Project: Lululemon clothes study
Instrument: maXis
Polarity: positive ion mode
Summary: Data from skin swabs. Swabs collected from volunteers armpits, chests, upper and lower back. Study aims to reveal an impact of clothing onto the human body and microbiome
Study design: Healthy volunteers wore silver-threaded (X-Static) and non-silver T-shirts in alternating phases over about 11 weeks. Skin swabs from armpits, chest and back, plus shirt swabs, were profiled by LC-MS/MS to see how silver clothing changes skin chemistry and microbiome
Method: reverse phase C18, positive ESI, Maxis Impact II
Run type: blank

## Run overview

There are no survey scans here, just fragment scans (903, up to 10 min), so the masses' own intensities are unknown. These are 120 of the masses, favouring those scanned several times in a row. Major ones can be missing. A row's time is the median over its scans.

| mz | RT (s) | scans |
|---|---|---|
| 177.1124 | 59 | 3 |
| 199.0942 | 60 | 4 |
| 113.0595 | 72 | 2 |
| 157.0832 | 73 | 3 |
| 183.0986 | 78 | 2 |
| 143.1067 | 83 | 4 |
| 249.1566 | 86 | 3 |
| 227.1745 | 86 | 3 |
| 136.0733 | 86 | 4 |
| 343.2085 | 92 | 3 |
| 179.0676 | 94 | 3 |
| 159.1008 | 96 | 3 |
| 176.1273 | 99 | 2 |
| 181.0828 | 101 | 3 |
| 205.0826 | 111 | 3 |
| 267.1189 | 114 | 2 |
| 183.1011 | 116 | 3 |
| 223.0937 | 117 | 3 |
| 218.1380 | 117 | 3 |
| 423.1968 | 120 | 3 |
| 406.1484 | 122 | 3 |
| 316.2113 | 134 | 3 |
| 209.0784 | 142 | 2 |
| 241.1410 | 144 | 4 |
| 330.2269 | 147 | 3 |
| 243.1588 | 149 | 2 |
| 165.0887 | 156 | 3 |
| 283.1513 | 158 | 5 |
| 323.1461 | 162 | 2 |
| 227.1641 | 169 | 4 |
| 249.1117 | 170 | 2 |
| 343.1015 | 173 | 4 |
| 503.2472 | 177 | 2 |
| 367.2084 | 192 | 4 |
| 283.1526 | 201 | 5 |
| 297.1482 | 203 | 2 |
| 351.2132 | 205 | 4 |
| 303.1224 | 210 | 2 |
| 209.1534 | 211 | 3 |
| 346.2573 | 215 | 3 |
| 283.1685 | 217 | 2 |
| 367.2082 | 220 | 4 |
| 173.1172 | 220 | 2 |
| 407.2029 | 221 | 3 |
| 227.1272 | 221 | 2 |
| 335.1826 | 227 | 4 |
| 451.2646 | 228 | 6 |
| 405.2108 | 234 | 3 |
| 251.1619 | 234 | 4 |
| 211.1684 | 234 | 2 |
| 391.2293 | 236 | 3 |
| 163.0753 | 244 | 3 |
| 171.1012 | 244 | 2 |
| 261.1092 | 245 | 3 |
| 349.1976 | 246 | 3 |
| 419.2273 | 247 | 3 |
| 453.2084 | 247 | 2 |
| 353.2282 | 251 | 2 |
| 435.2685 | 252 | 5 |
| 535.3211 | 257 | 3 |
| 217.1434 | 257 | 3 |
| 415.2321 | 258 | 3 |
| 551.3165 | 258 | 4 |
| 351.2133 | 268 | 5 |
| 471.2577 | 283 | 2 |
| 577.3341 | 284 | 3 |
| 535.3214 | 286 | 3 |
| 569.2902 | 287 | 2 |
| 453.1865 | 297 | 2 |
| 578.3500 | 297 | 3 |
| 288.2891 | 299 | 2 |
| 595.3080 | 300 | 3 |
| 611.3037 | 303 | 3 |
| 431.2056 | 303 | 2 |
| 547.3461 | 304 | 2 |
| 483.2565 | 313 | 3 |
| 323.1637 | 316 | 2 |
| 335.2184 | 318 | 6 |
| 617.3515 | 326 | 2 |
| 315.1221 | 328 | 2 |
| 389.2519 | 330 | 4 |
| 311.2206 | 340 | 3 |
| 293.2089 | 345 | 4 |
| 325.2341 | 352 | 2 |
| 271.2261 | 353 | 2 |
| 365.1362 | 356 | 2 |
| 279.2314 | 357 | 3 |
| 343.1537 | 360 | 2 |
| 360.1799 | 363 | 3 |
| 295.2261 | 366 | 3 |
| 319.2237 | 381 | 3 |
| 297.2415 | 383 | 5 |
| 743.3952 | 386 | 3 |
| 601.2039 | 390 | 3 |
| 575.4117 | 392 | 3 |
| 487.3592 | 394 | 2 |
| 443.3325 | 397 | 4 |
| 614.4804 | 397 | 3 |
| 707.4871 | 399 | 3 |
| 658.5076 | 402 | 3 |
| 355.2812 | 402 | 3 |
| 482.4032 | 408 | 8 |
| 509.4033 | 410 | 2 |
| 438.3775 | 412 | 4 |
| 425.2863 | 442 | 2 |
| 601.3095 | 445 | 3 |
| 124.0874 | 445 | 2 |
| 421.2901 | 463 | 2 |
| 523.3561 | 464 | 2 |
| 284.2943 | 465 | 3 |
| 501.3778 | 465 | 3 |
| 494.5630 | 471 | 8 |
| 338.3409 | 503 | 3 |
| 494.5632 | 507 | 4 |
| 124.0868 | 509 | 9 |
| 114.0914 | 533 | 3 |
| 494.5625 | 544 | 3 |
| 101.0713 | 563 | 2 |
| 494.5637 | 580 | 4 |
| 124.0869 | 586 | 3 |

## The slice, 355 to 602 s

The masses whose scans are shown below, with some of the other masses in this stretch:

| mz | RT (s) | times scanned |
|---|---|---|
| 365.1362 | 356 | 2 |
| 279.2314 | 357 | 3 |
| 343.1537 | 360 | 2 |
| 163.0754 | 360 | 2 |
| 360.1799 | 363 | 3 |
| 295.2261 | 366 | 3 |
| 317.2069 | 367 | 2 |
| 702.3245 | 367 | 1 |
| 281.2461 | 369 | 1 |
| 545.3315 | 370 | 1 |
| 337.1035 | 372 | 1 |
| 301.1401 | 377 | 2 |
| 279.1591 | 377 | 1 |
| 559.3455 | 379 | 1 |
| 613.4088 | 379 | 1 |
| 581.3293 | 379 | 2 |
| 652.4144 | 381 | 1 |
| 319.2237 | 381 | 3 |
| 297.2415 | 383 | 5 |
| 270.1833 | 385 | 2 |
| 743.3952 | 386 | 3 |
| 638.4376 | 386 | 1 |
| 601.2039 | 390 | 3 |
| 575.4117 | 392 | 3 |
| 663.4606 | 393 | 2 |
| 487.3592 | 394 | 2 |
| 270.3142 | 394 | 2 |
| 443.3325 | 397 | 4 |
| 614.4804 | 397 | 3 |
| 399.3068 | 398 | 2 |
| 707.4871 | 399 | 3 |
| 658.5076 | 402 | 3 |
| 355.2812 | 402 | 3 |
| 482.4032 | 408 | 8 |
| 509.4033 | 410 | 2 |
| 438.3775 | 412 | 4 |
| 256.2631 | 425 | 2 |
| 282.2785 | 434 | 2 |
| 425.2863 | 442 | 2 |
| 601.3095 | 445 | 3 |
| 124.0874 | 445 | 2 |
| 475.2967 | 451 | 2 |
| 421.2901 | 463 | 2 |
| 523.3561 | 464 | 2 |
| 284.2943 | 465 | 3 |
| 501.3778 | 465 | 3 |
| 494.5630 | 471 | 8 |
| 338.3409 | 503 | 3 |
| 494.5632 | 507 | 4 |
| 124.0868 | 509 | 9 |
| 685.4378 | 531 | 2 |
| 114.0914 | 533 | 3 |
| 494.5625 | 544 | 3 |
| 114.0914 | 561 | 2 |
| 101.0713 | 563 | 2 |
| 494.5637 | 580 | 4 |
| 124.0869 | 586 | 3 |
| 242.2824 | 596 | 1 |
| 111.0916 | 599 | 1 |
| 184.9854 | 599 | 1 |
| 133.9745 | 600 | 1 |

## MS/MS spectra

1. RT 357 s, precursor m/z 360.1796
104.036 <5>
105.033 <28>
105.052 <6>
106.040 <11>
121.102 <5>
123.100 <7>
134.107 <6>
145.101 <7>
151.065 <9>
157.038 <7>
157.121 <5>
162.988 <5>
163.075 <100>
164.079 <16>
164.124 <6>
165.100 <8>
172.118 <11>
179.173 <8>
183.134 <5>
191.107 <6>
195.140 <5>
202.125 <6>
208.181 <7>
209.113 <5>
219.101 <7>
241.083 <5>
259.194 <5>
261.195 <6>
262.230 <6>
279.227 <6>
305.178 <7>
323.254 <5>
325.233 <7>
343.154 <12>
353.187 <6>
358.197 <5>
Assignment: Best ion formula, uncertain: C20H26NO5+.
Annotated peaks: 343.154 C20H23O5+ (loss of NH3); 305.178 C18H25O4+ (loss of C2HNO); 241.083 C15H13O3+; 219.101 C13H15O3+; 195.140 C12H19O2+; 191.107 C12H15O2+; 163.075 C10H11O2+; 157.121 C9H17O2+; 145.101 C11H13+; 121.102 C9H13+; 105.033 C7H5O+; 104.036 C3H6NO3+

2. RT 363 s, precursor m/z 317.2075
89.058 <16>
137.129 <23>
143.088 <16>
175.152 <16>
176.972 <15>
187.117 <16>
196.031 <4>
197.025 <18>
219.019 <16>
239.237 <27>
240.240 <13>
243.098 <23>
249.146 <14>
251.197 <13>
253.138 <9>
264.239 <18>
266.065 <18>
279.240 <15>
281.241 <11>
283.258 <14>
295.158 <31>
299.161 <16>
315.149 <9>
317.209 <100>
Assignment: The ion is C18H30NaO3+. Another ion of the same compound would help confirm this. Much of the strong signal is not assigned to this ion.

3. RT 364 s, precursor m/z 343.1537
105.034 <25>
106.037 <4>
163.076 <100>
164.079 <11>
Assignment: [M+H]+ of C20H22O5; best candidate, uncertain: Di(propylene glycol) dibenzoate, CC(COCC(C)OC(=O)c1ccccc1)OC(=O)c1ccccc1.
Annotated peaks: 163.076 C10H11O2+; 105.034 C7H5O+
Ranked candidates for C20H22O5 [M+H]+: Di(propylene glycol) dibenzoate, CC(COCC(C)OC(=O)c1ccccc1)OC(=O)c1ccccc1 (61%); 2-(2-benzoyloxypropoxy)propyl benzoate, CC(COC(=O)c1ccccc1)OCC(C)OC(=O)c1ccccc1 (11%); 3-(3-benzoyloxypropoxy)propyl benzoate, O=C(OCCCOCCCOC(=O)c1ccccc1)c1ccccc1 (10%); 2-(1-benzoyloxypropan-2-yloxy)propyl benzoate, CC(COC(=O)c1ccccc1)OC(C)COC(=O)c1ccccc1 (9%); not listed (9%)

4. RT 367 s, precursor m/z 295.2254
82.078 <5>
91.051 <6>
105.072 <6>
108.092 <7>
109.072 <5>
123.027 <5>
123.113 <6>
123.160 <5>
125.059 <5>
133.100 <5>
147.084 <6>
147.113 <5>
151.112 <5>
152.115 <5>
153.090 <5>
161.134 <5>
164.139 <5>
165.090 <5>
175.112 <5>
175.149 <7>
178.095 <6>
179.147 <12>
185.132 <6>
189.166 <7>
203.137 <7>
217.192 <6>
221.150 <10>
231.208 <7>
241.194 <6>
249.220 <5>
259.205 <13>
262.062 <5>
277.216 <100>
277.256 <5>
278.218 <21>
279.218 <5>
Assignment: Likely formula C18H30O3 ([M+H]+, ion C18H31O3+).
Annotated peaks: 277.216 C18H29O2+ (loss of H2O); 259.205 C18H27O+ (loss of 2 H2O); 249.220 C17H29O+ (loss of CH2O2); 241.194 C18H25+ (loss of 3 H2O); 189.166 C14H21+; 175.149 C13H19+; 165.090 C10H13O2+; 161.134 C12H17+; 153.090 C9H13O2+; 151.112 C10H15O+; 133.100 C10H13+; 125.059 C7H9O2+
Ranked candidates for C18H30O3 [M+H]+: OPC-8, CCC=CCC1C(=O)CCC1CCCCCCCC(=O)O (15%); not listed (85%)

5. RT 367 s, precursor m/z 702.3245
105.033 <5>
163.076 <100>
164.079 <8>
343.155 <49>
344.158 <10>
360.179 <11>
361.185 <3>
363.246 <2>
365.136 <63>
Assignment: Best ion formula, uncertain: C40H48NO10+. Another ion of the same compound would help confirm this.
Annotated peaks: 343.155 C20H23O5+; 163.076 C10H11O2+; 105.033 C7H5O+

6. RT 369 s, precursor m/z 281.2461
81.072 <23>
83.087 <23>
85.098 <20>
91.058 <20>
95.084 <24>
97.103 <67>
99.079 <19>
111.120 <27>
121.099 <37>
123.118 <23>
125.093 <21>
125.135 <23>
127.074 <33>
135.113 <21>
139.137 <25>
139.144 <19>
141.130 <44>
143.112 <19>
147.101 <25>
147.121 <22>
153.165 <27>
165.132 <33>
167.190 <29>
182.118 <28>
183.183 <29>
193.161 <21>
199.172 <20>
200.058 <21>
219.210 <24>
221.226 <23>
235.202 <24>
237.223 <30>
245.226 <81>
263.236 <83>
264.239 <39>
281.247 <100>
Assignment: The ion is C18H33O2+. Much of the strong signal is not assigned to this ion.

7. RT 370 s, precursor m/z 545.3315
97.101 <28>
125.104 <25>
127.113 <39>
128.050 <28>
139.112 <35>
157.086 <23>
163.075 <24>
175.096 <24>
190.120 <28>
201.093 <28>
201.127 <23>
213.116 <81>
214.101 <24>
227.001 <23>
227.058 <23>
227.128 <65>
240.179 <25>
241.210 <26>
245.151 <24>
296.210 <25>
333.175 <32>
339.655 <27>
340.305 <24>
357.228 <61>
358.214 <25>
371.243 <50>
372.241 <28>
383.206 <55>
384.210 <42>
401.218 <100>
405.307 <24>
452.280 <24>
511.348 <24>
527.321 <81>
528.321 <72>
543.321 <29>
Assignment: Precursor loses H2O to 527.321, H2S to 511.348. Fragments with one fitting formula: 97.101 C7H13+. Candidate ion formulas, none certain: C29H45N4O6+, score 0.17; C27H50N2O7P+, score 0.16; C27H46N4NaO6+, score 0.14.

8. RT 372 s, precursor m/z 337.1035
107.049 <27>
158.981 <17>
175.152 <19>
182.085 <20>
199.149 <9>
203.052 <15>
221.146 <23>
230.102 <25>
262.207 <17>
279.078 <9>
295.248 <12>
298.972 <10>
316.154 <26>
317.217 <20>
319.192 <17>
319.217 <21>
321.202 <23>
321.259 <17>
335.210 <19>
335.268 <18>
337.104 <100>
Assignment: Best ion formula, uncertain: C18H18NaO5+. Another ion of the same compound would help confirm this. Much of the strong signal is not assigned to this ion.

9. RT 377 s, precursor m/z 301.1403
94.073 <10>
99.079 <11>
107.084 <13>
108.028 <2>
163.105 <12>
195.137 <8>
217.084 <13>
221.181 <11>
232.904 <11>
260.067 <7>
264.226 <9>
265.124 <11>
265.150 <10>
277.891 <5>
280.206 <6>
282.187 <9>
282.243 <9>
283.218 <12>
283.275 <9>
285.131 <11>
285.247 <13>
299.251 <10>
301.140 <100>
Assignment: Best ion formula, uncertain: C16H22NaO4+. This scan alone may not settle the call.

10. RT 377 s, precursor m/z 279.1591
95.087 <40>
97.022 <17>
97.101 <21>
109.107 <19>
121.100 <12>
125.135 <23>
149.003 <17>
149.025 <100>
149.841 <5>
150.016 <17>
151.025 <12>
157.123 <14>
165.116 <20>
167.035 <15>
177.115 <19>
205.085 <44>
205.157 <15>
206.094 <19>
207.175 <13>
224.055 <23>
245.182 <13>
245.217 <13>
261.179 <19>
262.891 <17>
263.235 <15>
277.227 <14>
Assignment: Likely formula C16H22O4 ([M+H]+, ion C16H23O4+).
Annotated peaks: 207.175 C14H23O+ (loss of C2O3); 205.157 C14H21O+ (loss of C2H2O3); 205.085 C12H13O3+ (loss of C4H10O); 167.035 C8H7O4+; 157.123 C9H17O2+; 149.025 C8H5O3+; 121.100 C9H13+; 97.101 C7H13+; 95.087 C7H11+
Ranked candidates for C16H22O4 [M+H]+: Dibutyl phthalate, CCCCOC(=O)c1ccccc1C(=O)OCCCC (19%); di-sec-butyl phthalate, CCC(C)OC(=O)c1ccccc1C(=O)OC(C)CC (6%); Octyl hydrogen phthalate, CCCCCCCCOC(=O)c1ccccc1C(=O)O (4%); Diisobutyl phthalate, CC(C)COC(=O)c1ccccc1C(=O)OCC(C)C (4%); not listed (67%)

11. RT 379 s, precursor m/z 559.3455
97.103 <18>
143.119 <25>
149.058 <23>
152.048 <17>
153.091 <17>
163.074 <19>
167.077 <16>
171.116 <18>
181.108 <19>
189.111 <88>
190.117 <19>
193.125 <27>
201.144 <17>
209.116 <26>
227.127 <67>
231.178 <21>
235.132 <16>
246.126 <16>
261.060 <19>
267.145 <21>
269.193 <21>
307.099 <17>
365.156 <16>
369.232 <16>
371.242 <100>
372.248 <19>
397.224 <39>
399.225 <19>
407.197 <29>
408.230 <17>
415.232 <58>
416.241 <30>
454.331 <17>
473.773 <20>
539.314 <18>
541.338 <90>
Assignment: Best ion formula, uncertain: C29H51O10+.
Annotated peaks: 541.338 C29H49O9+ (loss of H2O); 415.232 C21H35O8+; 399.225 C17H35O10+; 397.224 C21H33O7+; 371.242 C20H35O6+; 269.193 C19H25O+; 267.145 C11H23O7+; 261.060 C10H13O8+; 235.132 C14H19O3+; 227.127 C12H19O4+; 209.116 C12H17O3+; 189.111 C9H17O4+; 181.108 C7H17O5+; 171.116 C13H15+; 163.074 C10H11O2+; 153.091 C9H13O2+; 149.058 C9H9O2+; 97.103 C7H13+

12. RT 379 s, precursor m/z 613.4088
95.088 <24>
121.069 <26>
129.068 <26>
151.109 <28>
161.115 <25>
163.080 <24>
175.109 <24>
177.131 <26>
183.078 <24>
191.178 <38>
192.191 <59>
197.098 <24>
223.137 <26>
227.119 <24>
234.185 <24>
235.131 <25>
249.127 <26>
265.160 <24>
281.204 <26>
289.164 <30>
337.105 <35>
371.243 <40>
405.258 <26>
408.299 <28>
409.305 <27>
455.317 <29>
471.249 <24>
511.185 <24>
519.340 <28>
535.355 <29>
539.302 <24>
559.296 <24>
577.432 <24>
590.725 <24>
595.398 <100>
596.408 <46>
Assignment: Precursor loses H2O to 595.398, HCl to 577.432.

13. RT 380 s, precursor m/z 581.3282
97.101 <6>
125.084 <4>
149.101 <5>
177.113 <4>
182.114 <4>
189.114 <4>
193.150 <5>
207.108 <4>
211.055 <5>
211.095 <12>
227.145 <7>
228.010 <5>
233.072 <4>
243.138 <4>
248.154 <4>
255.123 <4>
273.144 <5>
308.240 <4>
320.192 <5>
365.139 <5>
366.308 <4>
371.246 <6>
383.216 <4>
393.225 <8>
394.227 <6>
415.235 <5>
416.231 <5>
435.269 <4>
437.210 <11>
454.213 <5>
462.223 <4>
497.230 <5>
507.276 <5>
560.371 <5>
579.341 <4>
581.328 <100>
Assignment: Best ion formula, uncertain: C29H50NaO10+.
Annotated peaks: 581.328 precursor; 437.210 C21H34NaO8+; 435.269 C23H40NaO6+; 371.246 C20H35O6+; 365.139 C13H26NaO10+; 273.144 C15H22NaO3+; 227.145 C16H19O+; 189.114 C9H17O4+; 177.113 C8H17O4+; 97.101 C7H13+

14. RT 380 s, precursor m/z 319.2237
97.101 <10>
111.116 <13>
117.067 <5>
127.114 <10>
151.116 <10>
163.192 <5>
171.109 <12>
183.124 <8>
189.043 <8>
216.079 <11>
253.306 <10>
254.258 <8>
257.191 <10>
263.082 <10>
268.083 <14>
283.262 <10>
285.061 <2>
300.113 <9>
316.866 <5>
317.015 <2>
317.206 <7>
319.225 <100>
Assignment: Best ion formula, uncertain: C20H31O3+. This scan alone may not settle the call.

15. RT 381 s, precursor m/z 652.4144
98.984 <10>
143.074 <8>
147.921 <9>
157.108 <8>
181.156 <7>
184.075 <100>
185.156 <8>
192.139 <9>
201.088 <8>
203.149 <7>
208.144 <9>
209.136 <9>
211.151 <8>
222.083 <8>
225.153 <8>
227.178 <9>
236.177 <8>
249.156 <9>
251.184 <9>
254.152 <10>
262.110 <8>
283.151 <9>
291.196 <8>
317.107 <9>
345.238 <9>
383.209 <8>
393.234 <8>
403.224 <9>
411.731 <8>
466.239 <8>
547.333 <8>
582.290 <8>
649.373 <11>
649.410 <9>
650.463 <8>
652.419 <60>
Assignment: Candidate ion formulas, none certain: C32H63NO10P+, score 0.60; C34H58N3O9+, score 0.15. The first would be C32H62NO10P as [M+H]+. Assuming C32H63NO10P+: assigned product ions: 403.224 C20H36O6P+, 291.196 C18H27O3+, 262.110 C14H16NO4+, 251.184 C12H27O5+, 227.178 C17H23+, 201.088 C6H18O5P+, 192.139 C12H18NO+, 185.156 C11H21O2+, 98.984 H4O4P+.

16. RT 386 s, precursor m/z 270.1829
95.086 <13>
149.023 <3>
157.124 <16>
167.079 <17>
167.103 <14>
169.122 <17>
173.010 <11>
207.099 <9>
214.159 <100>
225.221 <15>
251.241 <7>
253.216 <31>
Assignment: Best ion formula, uncertain: C18H24NO+. This scan alone may not settle the call.

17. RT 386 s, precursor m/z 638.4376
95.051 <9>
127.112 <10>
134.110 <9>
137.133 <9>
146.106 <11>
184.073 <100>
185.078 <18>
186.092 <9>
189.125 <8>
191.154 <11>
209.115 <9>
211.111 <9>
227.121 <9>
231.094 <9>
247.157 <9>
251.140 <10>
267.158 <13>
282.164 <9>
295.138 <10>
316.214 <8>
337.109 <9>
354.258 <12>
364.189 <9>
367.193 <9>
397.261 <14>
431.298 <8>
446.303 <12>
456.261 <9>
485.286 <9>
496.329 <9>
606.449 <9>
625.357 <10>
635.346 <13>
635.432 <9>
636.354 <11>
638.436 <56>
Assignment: Tentatively the lipid PS O-26:0 (C32H64NO9P, [M+H]+).
Annotated peaks: 638.436 precursor; 485.286 C22H46O9P+; 446.303 C23H45NO5P+; 364.189 C16H31NO6P+; 316.214 C16H30NO5+; 267.158 C15H23O4+; 251.140 C11H24O4P+; 186.092 C12H12NO+; 184.073 C5H15NO4P+; 137.133 C10H17+; 127.112 C8H15O+

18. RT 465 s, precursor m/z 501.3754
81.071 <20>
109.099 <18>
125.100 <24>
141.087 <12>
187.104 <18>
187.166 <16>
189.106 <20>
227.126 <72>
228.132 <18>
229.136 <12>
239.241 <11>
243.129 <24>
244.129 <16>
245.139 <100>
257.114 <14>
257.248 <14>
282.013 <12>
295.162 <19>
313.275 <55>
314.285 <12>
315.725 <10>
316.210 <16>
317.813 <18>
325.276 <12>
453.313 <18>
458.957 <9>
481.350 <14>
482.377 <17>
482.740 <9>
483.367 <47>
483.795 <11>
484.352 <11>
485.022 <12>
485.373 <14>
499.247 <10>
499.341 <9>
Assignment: The ion is C28H53O7+. Another ion of the same compound would help confirm this.
Annotated peaks: 483.367 C28H51O6+ (loss of H2O); 325.276 C20H37O3+; 313.275 C19H37O3+; 257.248 C16H33O2+; 245.139 C12H21O5+; 227.126 C12H19O4+; 81.071 C6H9+

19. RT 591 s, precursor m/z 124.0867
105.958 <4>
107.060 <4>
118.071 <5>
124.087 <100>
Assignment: Likely formula C6H9N3 ([M+H]+, ion C6H10N3+).

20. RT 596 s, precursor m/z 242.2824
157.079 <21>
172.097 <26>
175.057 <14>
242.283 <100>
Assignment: Best ion formula, uncertain: C16H36N+. This scan alone may not settle the call.

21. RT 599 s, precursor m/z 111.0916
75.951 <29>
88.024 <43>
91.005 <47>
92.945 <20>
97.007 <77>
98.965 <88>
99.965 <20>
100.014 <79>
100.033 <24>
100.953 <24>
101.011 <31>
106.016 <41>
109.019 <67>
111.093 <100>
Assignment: Best ion formula, uncertain: C6H11N2+. This scan alone may not settle the call. Much of the strong signal is not assigned to this ion.

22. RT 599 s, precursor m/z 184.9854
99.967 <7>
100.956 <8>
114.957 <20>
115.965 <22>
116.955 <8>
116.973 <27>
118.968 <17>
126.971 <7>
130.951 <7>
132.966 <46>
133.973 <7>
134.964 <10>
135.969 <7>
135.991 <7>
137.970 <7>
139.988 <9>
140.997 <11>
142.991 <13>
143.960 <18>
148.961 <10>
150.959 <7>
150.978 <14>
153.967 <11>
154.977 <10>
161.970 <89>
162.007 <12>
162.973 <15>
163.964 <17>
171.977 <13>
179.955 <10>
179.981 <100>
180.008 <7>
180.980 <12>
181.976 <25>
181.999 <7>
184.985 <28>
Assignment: Likely inorganic or metal-containing ion.

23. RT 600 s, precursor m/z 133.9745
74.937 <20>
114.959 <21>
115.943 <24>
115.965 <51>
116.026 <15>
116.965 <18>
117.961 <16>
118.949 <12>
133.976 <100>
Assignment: Likely inorganic or metal-containing ion. This scan alone may not settle the call.

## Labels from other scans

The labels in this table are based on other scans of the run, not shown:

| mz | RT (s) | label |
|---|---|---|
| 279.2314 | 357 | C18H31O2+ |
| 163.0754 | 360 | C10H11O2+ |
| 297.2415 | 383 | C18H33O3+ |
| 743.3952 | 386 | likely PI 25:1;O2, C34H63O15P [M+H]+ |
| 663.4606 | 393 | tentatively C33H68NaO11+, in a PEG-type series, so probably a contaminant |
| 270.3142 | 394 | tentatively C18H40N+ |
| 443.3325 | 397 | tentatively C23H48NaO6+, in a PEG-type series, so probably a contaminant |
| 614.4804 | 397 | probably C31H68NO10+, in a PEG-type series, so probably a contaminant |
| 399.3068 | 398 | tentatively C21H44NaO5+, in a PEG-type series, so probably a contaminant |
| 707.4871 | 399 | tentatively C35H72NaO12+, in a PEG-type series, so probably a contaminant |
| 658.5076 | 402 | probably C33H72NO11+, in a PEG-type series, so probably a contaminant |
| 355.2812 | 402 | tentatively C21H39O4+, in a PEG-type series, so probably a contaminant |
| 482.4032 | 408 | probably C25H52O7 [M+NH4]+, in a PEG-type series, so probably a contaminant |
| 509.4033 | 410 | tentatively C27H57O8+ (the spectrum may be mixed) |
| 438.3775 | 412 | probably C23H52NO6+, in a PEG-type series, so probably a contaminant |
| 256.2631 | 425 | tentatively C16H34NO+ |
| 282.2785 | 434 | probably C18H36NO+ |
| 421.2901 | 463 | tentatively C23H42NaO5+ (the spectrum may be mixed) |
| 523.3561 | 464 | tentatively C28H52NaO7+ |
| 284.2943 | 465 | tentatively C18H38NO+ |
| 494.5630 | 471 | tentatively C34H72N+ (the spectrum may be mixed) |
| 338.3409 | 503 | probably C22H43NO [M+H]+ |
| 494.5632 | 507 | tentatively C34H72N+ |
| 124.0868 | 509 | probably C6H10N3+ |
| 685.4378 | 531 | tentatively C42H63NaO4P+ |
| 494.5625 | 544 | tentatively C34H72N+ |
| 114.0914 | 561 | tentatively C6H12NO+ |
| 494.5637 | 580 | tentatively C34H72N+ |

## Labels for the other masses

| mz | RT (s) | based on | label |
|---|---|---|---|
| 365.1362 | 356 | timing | probably [M+Na]+ of the molecule that gives 343.1537 (tentatively Di(propylene glycol) dibenzoate), usually a lab contaminant |
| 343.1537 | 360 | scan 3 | tentatively Di(propylene glycol) dibenzoate, C20H22O5 [M+H]+, usually a lab contaminant |
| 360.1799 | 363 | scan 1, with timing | probably [M+NH4]+ of the molecule that gives 343.1537 (tentatively Di(propylene glycol) dibenzoate), usually a lab contaminant |
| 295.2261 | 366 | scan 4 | probably C18H30O3 [M+H]+ |
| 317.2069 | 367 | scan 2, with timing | probably [M+Na]+ of the molecule that gives 295.2261 (C18H30O3) |
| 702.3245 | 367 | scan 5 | tentatively C40H48NO10+ |
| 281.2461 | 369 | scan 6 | probably C18H33O2+ (the spectrum may be mixed) |
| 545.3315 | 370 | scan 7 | unknown |
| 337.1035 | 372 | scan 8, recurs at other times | tentatively C18H18NaO5+ (the spectrum may be mixed) (perhaps background, or a peak's tail) |
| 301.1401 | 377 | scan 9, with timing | probably [M+Na]+ of the molecule that gives 279.1591 (C16H22O4) |
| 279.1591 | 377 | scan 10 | probably C16H22O4 [M+H]+ |
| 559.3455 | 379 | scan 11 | tentatively C29H51O10+ |
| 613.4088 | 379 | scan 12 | unknown |
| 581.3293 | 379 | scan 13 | tentatively C29H50NaO10+ |
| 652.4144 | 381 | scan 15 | unknown |
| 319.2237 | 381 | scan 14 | tentatively C20H31O3+ |
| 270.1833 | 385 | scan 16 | tentatively C18H24NO+ |
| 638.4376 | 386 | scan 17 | tentatively PS O-26:0, C32H64NO9P [M+H]+ |
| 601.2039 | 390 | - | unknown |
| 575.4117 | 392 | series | likely an ethoxylated polymer, one of a series 44.026 Da apart in neutral mass |
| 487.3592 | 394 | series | likely an ethoxylated polymer, one of a series 44.026 Da apart in neutral mass |
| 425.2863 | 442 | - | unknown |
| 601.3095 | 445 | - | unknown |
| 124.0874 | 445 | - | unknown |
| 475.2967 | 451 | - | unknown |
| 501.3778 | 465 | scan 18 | probably C28H53O7+ |
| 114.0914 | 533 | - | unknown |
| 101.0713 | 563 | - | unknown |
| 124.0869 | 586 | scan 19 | probably C6H9N3 [M+H]+ |
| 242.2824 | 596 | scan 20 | tentatively C16H36N+ |
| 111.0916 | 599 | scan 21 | tentatively C6H11N2+ (the spectrum may be mixed) |
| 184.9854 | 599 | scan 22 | probably an inorganic or metal-containing ion |
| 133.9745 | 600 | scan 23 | probably an inorganic or metal-containing ion |

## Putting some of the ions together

- At 360 s, 3 masses probably come from one molecule, tentatively Di(propylene glycol) dibenzoate (C20H22O5), usually a lab contaminant: 343.1537 [M+H]+, 365.1362 [M+Na]+ and 360.1799 [M+NH4]+.
- At 366 s, 2 masses probably come from one molecule, C18H30O3: 295.2261 [M+H]+ and 317.2069 [M+Na]+.
- At 377 s, 2 masses probably come from one molecule, C16H22O4: 279.1591 [M+H]+ and 301.1401 [M+Na]+.